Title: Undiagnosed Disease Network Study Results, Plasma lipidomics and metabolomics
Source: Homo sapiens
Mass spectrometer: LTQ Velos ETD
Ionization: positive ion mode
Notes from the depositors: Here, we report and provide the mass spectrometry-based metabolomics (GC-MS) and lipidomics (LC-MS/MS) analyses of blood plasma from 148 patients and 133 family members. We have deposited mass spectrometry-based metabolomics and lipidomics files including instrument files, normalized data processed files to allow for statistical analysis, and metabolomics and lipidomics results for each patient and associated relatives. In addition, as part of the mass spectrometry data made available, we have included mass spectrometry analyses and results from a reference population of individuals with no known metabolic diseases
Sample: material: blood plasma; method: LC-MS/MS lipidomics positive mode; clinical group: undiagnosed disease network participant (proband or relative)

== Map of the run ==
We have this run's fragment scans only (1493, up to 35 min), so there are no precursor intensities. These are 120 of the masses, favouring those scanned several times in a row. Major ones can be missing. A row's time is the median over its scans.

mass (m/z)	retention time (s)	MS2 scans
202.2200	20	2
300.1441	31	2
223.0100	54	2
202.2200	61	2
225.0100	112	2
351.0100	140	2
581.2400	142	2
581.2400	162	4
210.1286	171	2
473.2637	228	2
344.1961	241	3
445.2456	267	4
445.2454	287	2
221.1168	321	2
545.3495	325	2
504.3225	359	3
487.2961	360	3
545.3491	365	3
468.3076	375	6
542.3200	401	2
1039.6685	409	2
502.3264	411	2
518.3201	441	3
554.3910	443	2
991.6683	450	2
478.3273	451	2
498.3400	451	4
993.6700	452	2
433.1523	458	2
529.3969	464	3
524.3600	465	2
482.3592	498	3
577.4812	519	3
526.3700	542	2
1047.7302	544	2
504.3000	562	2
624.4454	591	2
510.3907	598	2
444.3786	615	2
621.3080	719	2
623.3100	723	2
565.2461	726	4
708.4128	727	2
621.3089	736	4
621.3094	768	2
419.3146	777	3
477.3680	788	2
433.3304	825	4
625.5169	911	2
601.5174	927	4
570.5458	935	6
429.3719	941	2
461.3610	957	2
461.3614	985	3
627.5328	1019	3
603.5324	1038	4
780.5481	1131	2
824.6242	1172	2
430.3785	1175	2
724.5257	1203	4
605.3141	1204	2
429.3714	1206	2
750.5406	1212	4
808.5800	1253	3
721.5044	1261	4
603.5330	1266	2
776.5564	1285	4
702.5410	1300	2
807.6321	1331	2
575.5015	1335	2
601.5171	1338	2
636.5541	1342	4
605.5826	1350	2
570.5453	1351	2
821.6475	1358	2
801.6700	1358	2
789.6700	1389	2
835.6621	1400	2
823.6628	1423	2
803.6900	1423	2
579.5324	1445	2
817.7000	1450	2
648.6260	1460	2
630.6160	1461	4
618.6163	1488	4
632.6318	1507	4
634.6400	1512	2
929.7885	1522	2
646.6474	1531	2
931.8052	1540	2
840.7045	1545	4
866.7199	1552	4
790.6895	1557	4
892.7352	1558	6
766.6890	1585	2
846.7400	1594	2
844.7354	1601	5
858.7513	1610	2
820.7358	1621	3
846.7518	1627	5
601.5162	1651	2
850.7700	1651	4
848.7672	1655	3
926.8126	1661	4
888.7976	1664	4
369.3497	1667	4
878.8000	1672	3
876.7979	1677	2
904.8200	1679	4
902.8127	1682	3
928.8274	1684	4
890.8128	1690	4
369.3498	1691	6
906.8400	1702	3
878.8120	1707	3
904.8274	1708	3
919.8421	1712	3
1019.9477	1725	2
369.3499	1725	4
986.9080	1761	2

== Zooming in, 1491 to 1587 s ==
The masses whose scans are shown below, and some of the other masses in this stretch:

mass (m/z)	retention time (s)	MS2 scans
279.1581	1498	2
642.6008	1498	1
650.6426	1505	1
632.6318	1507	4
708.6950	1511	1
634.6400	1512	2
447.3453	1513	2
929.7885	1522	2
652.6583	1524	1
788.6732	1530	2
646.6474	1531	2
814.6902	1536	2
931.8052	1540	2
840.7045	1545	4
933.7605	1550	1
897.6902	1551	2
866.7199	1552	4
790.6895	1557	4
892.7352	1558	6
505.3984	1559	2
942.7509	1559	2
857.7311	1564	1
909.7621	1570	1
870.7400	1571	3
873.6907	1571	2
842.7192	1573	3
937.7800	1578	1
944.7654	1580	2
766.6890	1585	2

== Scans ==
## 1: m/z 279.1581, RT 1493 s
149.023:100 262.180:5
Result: C16H23O4+; most likely C16H22O4 as [M+H]+. No structure assigned. Likely class: Benzene and substituted derivatives.
Peak assignments: m/z 149.023 C8H5O3+ (C8H18O lost)

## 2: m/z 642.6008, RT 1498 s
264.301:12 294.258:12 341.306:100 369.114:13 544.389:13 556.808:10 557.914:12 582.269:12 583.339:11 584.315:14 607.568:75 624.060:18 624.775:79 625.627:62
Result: diacylglycerol; DG 18:0_18:0; C39H76O5; [M+NH4]+.
Peak assignments: m/z 341.306 C21H41O3+; m/z 607.568 C39H75O4+ (H2O + NH3 lost)

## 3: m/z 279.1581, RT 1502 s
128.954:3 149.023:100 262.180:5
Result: C16H23O4+; most likely C16H22O4 as [M+H]+. No structure assigned. Likely class: Benzene and substituted derivatives.
Peak assignments: m/z 149.023 C8H5O3+ (C8H18O lost)

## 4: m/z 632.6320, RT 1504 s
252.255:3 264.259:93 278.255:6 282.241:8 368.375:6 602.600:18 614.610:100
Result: Best ion formula, uncertain: C42H82NO2+. A better scan would help confirm this. Some main peaks are unassigned, so the spectrum may be mixed.

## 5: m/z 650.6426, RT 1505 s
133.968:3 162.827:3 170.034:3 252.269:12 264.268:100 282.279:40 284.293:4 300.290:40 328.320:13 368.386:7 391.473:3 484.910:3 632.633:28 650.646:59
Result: ceramide; Cer 18:1;O2/24:0; C42H83NO3; [M+H]+.
Peak assignments: m/z 252.269 C17H34N+; m/z 264.268 C18H34N+; m/z 282.279 C18H36NO+; m/z 284.293 C18H38NO+; m/z 300.290 C18H38NO2+; m/z 328.320 C20H42NO2+; m/z 632.633 C42H82NO2+ (H2O lost); m/z 650.646 precursor

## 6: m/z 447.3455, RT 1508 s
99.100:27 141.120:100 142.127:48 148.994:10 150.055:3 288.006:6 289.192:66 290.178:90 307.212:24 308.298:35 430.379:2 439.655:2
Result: Best ion formula, uncertain: C28H47O4+. A better scan would help confirm this. Some main peaks are unassigned, so the spectrum may be mixed.

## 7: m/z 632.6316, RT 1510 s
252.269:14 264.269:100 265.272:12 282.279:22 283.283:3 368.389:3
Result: Elutes with scan 5, and together they fit one molecule, C42H83NO3, as [M+H]+ there and [M+H-H2O]+ here. The fragments point to ceramide: Cer 18:1;O2/24:0, C42H83NO3, [M+H-H2O]+. Double-bond positions are not determined.
Peak assignments: m/z 252.269 C17H34N+; m/z 264.269 C18H34N+; m/z 282.279 C18H36NO+

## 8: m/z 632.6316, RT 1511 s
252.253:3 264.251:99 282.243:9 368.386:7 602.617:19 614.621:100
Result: Elutes with scan 5, and the two masses fit one molecule, C42H83NO3, as [M+H]+ there and [M+H-H2O]+ here. That would make the ion C42H82NO2+.

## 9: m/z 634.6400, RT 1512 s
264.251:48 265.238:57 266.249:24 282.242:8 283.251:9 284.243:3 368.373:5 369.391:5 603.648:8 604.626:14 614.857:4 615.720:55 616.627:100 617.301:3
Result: Best ion formula, uncertain: C42H82NO2+. What was isolated is the M+2 isotope of that ion.

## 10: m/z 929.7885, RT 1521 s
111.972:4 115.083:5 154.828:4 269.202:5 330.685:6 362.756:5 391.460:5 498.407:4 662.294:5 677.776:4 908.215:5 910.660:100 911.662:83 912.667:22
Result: Best ion formula, uncertain: C57H105N2O7+. This ion alone may not settle the call.

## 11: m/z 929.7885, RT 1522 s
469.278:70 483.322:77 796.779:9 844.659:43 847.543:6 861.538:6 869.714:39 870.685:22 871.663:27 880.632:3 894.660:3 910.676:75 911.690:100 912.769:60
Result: Best ion formula, uncertain: C57H105N2O7+. This ion alone may not settle the call.

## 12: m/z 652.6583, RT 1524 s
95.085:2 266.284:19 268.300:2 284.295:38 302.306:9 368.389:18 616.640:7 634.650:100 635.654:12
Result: [M+H]+ of Cer 42:0;O2, C42H85NO3; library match, given at the level the spectrum supports. Compound class: ceramide.
Peak assignments: m/z 95.085 C7H11+; m/z 266.284 C18H36N+; m/z 268.300 C18H38N+; m/z 284.295 C18H38NO+; m/z 302.306 C18H40NO2+; m/z 368.389 C24H50NO+; m/z 616.640 C42H82NO+ (2 H2O lost); m/z 634.650 C42H84NO2+ (H2O lost)

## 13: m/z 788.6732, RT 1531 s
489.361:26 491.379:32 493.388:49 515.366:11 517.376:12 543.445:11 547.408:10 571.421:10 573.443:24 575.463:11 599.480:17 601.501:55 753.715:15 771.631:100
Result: Best ion formula, uncertain: C49H90NO6+.

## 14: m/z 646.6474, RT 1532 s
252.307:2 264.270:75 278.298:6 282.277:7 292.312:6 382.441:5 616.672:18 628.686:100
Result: The fragments point to ceramide: Cer 18:1;O2/25:0, C43H85NO3, [M+H-H2O]+.
Peak assignments: m/z 264.270 C18H34N+; m/z 282.277 C18H36NO+; m/z 382.441 C26H56N+

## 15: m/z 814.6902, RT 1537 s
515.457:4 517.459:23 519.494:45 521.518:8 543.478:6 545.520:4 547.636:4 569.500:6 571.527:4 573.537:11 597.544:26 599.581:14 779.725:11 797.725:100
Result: Best ion formula, uncertain: C51H92NO6+.

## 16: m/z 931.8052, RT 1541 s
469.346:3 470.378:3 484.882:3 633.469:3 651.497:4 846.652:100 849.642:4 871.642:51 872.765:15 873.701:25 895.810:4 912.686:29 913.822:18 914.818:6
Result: Best ion formula, uncertain: C57H107N2O7+. This ion alone may not settle the call. Some main peaks are unassigned, so the spectrum may be mixed.

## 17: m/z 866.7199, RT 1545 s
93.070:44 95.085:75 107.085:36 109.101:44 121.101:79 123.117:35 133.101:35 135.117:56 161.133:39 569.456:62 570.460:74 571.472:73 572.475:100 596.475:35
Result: Level 3: TG 52:7 | C55H92O6 | [M+NH4]+. Only the total of carbons and double bonds is known.
Peak assignments: m/z 93.070 C7H9+; m/z 95.085 C7H11+; m/z 107.085 C8H11+; m/z 109.101 C8H13+; m/z 121.101 C9H13+; m/z 123.117 C9H15+; m/z 133.101 C10H13+; m/z 135.117 C10H15+; m/z 161.133 C12H17+; m/z 569.456 C37H61O4+; m/z 571.472 C37H63O4+

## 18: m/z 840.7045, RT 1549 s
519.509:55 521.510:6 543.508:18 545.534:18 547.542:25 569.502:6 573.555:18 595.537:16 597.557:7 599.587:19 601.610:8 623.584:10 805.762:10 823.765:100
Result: Best ion formula, uncertain: C53H94NO6+. A better scan would help confirm this.

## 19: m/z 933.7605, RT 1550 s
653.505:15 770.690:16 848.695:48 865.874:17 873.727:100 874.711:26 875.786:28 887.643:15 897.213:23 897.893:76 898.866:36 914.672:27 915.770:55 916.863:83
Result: Best ion formula, uncertain: C59H101N2O6+. This ion alone may not settle the call.

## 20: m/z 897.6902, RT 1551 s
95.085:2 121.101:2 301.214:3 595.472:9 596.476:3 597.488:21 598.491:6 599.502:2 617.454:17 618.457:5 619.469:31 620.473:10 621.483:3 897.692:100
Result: C57H94NaO6+; most likely C57H94O6 as [M+Na]+. No structure assigned. Likely class: Glycerolipids.
Peak assignments: m/z 95.085 C7H11+; m/z 121.101 C9H13+; m/z 301.214 C18H30NaO2+; m/z 621.483 C39H66NaO4+; m/z 897.692 precursor

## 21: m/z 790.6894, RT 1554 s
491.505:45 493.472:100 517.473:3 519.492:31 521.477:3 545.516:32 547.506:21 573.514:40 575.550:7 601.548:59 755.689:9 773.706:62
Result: Composition C49H92NO6+; not identified further. A better scan would help confirm this.

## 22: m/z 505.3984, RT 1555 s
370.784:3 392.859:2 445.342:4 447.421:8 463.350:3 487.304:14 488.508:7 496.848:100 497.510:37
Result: Best ion formula, uncertain: C30H53N2O4+. A better scan would help confirm this. Some main peaks are unassigned, so the spectrum may be mixed.

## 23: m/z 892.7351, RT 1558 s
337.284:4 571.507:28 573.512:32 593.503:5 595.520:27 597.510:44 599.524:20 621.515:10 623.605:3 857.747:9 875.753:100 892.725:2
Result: Best ion formula, uncertain: C57H98NO6+. A better scan would help confirm this.
Peak assignments: m/z 571.507 C38H67O3+; m/z 573.512 C37H67NO3+•; m/z 597.510 C36H69O6+; m/z 599.524 C36H71O6+

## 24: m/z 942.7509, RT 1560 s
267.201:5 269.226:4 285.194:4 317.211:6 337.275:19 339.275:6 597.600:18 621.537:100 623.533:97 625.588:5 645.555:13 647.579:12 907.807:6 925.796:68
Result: Best ion formula, uncertain: C61H100NO6+.

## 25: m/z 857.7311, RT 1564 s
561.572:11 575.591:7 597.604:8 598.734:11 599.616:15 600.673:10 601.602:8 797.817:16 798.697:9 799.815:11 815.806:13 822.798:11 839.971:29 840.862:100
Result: Best ion formula, uncertain: C53H97N2O6+. This ion alone may not settle the call. Some main peaks are unassigned, so the spectrum may be mixed.

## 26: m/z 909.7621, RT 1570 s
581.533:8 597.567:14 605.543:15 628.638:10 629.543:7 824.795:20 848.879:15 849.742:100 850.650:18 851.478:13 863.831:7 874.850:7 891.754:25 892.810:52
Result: Best ion formula, uncertain: C57H101N2O6+. This ion alone may not settle the call.
Peak assignments: m/z 628.638 C43H82NO+; m/z 629.543 C36H73N2O6+; m/z 849.742 C55H97N2O4+ (C2H4O2 lost); m/z 891.754 C57H99N2O5+ (H2O lost)

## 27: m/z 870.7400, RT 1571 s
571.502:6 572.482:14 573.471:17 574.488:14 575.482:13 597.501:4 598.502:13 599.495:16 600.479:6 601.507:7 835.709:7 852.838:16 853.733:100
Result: Best ion formula, uncertain: C55H98NO6+. What was isolated is the M+2 isotope of that ion.

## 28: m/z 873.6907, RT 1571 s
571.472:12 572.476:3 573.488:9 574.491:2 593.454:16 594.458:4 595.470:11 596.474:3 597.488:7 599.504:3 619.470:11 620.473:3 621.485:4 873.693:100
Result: C55H94NaO6+; most likely C55H94O6 as [M+Na]+. No structure assigned. Likely class: Glycerolipids.

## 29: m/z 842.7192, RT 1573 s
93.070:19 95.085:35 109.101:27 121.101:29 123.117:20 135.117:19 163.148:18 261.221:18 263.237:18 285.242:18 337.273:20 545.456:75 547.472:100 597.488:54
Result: Lipid: TG 50:5 (C53H92O6, [M+NH4]+).
Peak assignments: m/z 93.070 C7H9+; m/z 95.085 C7H11+; m/z 109.101 C8H13+; m/z 121.101 C9H13+; m/z 123.117 C9H15+; m/z 135.117 C10H15+; m/z 163.148 C12H19+; m/z 261.221 C18H29O+; m/z 263.237 C18H31O+; m/z 285.242 C17H33O3+; m/z 337.273 C21H37O3+; m/z 545.456 C35H61O4+; m/z 547.472 C35H63O4+; m/z 597.488 C39H65O4+

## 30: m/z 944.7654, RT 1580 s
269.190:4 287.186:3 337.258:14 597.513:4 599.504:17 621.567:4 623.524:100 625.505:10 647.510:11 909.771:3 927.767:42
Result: Best ion formula, uncertain: C61H102NO6+. A better scan would help confirm this.
Peak assignments: m/z 337.258 C17H37O6+; m/z 599.504 C39H67O4+; m/z 623.524 C38H71O6+; m/z 647.510 C39H69NO6+•; m/z 927.767 C61H101NO5+•

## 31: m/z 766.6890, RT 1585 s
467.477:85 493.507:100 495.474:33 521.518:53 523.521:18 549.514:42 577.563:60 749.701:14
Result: Best ion formula, uncertain: C47H92NO6+. A better scan would help confirm this.

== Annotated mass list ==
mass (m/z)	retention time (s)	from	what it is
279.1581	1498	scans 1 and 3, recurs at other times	probably C16H22O4 [M+H]+ (perhaps background, or a peak's tail)
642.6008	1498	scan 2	DG 18:0_18:0, C39H76O5 [M+NH4]+
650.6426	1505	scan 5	Cer 18:1;O2/24:0, C42H83NO3 [M+H]+
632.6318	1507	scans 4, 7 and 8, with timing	probably [M+H-H2O]+ of the molecule that gives 650.6426 (Cer 18:1;O2/24:0)
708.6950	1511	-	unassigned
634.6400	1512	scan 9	perhaps an isotope peak of C42H82NO2+
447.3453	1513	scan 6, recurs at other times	tentatively C28H47O4+ (the spectrum may be mixed) (perhaps background, or a peak's tail)
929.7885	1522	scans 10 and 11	tentatively C57H105N2O7+
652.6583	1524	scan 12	putatively Cer 42:0;O2, C42H85NO3 [M+H]+
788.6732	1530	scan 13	tentatively C49H90NO6+
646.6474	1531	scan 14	Cer 18:1;O2/25:0, C43H85NO3 [M+H-H2O]+
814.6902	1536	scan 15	tentatively C51H92NO6+
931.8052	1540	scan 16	tentatively C57H107N2O7+ (the spectrum may be mixed)
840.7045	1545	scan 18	tentatively C53H94NO6+
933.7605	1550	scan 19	tentatively C59H101N2O6+
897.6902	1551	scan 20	probably C57H94O6 [M+Na]+
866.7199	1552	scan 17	TG 52:7, C55H92O6 [M+NH4]+
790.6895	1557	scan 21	probably C49H92NO6+
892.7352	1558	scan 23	tentatively C57H98NO6+
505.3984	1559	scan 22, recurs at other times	tentatively C30H53N2O4+ (the spectrum may be mixed) (perhaps background, or a peak's tail)
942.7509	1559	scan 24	tentatively C61H100NO6+
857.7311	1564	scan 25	tentatively C53H97N2O6+ (the spectrum may be mixed)
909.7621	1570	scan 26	tentatively C57H101N2O6+
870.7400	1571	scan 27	perhaps an isotope peak of C55H98NO6+
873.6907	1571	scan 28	probably C55H94O6 [M+Na]+
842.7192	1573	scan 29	TG 50:5, C53H92O6 [M+NH4]+
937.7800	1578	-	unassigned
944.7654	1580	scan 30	tentatively C61H102NO6+
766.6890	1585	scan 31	tentatively C47H92NO6+

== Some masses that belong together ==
- At 1505 s, 2 masses probably come from one molecule, Cer 18:1;O2/24:0 (C42H83NO3): 650.6426 [M+H]+ and 632.6318 [M+H-H2O]+.